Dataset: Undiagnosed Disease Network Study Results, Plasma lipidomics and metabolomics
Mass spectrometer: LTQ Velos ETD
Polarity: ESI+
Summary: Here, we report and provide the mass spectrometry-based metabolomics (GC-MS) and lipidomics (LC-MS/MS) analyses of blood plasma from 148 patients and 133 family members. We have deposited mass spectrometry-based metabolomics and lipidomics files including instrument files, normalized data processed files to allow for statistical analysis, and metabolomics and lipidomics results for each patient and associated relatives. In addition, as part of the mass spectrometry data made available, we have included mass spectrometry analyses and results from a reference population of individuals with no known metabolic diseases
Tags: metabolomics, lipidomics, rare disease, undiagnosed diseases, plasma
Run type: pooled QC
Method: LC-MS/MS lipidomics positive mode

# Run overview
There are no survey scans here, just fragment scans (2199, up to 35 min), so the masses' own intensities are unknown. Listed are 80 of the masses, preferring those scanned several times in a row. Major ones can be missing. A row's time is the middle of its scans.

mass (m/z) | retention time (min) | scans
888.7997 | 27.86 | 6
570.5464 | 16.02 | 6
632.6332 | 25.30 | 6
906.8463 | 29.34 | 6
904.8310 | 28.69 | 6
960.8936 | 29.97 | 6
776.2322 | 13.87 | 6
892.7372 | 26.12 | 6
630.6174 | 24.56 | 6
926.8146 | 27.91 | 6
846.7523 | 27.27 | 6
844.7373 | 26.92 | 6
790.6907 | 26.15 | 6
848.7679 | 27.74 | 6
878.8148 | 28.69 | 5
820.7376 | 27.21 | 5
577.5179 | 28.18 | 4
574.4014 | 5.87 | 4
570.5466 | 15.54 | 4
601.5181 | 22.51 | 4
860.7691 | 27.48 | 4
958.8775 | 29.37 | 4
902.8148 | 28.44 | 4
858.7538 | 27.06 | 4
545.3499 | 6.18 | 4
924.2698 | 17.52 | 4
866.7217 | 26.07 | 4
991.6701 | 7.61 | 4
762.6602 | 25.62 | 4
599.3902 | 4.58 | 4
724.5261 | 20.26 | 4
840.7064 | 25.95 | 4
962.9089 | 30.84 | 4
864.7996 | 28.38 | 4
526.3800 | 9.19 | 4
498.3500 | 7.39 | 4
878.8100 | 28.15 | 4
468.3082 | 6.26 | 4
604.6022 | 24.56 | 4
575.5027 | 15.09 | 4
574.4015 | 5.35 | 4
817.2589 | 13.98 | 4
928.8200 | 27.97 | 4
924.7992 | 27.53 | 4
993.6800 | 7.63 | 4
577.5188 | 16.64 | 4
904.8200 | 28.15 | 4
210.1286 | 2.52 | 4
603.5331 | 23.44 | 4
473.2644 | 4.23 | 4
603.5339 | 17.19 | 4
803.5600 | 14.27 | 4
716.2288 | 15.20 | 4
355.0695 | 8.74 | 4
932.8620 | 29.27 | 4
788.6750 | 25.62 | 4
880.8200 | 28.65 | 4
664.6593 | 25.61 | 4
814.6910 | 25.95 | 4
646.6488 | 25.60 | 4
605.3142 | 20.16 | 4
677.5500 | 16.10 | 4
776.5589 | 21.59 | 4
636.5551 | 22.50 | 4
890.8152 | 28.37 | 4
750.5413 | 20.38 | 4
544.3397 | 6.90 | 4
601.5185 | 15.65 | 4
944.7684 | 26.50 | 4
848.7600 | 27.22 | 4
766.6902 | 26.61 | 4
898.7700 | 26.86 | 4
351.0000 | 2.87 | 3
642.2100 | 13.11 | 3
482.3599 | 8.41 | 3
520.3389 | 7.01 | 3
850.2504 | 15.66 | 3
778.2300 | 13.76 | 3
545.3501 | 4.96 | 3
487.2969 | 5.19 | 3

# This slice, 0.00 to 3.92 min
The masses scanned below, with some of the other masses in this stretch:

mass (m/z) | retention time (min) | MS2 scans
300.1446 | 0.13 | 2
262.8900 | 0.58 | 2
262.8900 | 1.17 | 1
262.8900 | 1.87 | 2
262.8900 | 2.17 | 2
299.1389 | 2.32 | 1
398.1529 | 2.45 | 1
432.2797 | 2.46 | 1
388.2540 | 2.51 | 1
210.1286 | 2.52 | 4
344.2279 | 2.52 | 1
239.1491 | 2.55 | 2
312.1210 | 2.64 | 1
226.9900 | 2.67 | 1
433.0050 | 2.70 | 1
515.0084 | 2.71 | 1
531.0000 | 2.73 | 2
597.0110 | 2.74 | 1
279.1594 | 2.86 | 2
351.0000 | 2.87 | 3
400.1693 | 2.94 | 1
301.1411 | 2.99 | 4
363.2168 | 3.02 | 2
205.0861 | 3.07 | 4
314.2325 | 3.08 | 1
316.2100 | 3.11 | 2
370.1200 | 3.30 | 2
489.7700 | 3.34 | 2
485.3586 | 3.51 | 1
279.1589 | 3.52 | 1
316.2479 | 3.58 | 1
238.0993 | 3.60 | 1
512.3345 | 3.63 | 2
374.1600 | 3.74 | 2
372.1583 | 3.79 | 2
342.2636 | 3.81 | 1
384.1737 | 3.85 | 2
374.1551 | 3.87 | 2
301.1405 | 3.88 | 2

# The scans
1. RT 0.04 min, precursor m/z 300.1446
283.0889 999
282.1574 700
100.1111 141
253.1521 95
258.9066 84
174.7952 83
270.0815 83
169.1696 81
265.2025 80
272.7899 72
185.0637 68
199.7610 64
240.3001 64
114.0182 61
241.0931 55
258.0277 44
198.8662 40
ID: Low-mass fragments fit 114.0182 C4H4NO3+.

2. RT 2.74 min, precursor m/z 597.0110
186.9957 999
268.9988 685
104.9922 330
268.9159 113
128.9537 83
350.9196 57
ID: Reads as salt cluster ion (C14H21O14Na8+). Estimated probability 0.94.

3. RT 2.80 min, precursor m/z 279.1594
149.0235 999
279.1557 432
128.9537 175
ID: Likely formula C16H22O4 ([M+H]+, ion C16H23O4+). Estimated probability 0.95. Likely class: Benzene and substituted derivatives.

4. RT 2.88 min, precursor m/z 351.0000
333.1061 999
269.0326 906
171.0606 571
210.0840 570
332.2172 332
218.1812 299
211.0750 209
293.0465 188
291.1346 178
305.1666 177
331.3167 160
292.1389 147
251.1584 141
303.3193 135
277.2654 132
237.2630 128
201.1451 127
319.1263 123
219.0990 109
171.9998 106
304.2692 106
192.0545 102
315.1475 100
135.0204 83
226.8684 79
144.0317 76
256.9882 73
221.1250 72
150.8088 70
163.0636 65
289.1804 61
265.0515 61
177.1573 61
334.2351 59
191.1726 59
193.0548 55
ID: Reads as salt cluster ion (C8H12O8Na5+). This scan alone may not settle the call. Estimated probability 0.83.

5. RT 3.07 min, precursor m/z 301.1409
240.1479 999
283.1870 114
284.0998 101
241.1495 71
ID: Likely formula C16H22O4 ([M+Na]+, ion C16H22NaO4+). This ion alone may not settle the call. Estimated probability 0.72.

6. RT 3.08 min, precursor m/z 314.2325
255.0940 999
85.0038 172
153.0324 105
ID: Tentative composition C17H32NO4+. This scan alone may not settle the call. Some main peaks are unassigned, so the spectrum may be mixed.

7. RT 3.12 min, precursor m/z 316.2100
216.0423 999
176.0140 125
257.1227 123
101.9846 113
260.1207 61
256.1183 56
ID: The ion is C16H30NO5+. This scan alone may not settle the call. Some main peaks are unassigned, so the spectrum may be mixed.

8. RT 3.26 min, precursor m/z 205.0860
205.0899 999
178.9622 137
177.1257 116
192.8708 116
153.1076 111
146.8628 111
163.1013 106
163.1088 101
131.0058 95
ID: Tentative composition C12H13O3+. This scan alone may not settle the call.

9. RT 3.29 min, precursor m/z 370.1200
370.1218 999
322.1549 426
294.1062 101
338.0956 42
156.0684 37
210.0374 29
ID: Ranked ion formulas (unconfirmed): C19H20N3O3S+ 0.09.

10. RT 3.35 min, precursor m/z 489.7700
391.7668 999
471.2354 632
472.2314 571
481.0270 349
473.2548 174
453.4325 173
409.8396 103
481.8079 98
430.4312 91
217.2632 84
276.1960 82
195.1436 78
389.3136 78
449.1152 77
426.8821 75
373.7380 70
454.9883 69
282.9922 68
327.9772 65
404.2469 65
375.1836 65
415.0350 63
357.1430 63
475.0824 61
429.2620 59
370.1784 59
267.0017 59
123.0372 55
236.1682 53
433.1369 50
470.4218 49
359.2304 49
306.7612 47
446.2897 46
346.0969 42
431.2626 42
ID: Reads as inorganic or metal-containing ion. This scan alone may not settle the call. Estimated probability 0.78.

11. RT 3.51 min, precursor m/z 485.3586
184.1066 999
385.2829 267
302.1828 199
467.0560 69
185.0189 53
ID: The ion is C26H49N2O6+. This scan alone may not settle the call. Some main peaks are unassigned, so the spectrum may be mixed.

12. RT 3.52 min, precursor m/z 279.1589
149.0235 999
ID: Likely formula C16H22O4 ([M+H]+, ion C16H23O4+). Estimated probability 0.90.
Possible structures for C16H22O4 [M+H]+ (probability):
Dibutyl phthalate, CCCCOC(=O)c1ccccc1C(=O)OCCCC, p=0.29
Diisobutyl phthalate, CC(C)COC(=O)c1ccccc1C(=O)OCC(C)C, p=0.07
Octyl hydrogen phthalate, CCCCCCCCOC(=O)c1ccccc1C(=O)O, p=0.06
not listed, p=0.58

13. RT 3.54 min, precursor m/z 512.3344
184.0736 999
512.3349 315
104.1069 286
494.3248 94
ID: Assigned ions: 494.3248 C24H49NO7P+, 184.0736 C5H15NO4P+, 104.1069 C5H14NO+. Tentatively the lipid LPC 16:0;O (C24H50NO8P, [M+H]+). Estimated probability 0.99.

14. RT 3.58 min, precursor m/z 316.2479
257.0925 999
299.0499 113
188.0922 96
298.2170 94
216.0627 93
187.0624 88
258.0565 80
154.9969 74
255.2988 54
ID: Tentative composition C17H34NO4+. This scan alone may not settle the call. Some main peaks are unassigned, so the spectrum may be mixed.

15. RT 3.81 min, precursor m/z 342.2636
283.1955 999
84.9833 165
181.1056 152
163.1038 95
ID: Tentative composition C19H36NO4+. This scan alone may not settle the call. Some main peaks are unassigned, so the spectrum may be mixed.

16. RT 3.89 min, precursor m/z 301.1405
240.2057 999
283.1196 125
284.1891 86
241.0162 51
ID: Tentative composition C16H22NaO4+. This scan alone may not settle the call. Some main peaks are unassigned, so the spectrum may be mixed.

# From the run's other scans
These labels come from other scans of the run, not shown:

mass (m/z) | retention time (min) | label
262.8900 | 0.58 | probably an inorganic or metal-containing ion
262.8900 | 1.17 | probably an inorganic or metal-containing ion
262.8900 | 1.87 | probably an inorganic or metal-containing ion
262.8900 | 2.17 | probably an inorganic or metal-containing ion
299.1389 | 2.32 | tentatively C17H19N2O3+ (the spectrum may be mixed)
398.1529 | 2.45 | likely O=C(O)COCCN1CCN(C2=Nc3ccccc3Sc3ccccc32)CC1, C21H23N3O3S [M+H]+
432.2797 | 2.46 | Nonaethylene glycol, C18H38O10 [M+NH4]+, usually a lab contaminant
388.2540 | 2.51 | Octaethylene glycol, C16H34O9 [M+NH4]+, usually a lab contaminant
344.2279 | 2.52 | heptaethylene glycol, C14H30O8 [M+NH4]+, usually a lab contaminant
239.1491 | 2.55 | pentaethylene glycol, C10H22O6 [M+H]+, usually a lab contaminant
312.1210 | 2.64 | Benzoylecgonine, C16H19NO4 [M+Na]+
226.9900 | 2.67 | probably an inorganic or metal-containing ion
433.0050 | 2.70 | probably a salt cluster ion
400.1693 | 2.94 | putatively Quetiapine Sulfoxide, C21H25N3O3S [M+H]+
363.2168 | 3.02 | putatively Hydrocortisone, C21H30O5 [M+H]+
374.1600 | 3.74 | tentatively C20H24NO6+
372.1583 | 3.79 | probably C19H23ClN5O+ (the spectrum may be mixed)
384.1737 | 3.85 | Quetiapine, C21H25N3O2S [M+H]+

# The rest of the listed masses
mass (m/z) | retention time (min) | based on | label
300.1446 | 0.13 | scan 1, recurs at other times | unassigned (perhaps background, or a peak's tail)
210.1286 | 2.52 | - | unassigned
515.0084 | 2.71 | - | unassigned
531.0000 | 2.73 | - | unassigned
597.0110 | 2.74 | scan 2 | probably a salt cluster ion
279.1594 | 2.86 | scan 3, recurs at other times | probably C16H22O4 [M+H]+ (perhaps background, or a peak's tail)
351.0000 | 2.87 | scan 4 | probably a salt cluster ion
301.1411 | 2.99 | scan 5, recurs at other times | probably C16H22O4 [M+Na]+ (perhaps background, or a peak's tail)
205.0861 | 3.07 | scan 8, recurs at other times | tentatively C12H13O3+ (perhaps background, or a peak's tail)
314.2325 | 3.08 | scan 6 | tentatively C17H32NO4+ (the spectrum may be mixed)
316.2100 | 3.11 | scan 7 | probably C16H30NO5+ (the spectrum may be mixed)
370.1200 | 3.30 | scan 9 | unassigned
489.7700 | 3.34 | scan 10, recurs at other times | probably an inorganic or metal-containing ion (perhaps background, or a peak's tail)
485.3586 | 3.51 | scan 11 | probably C26H49N2O6+ (the spectrum may be mixed)
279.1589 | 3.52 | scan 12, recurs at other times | probably C16H22O4 [M+H]+ (perhaps background, or a peak's tail)
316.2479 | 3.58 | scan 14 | tentatively C17H34NO4+ (the spectrum may be mixed)
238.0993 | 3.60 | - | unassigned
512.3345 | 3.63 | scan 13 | tentatively LPC 16:0;O, C24H50NO8P [M+H]+
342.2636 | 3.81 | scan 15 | tentatively C19H36NO4+ (the spectrum may be mixed)
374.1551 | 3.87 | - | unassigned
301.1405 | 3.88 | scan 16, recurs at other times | tentatively C16H22NaO4+ (the spectrum may be mixed) (perhaps background, or a peak's tail)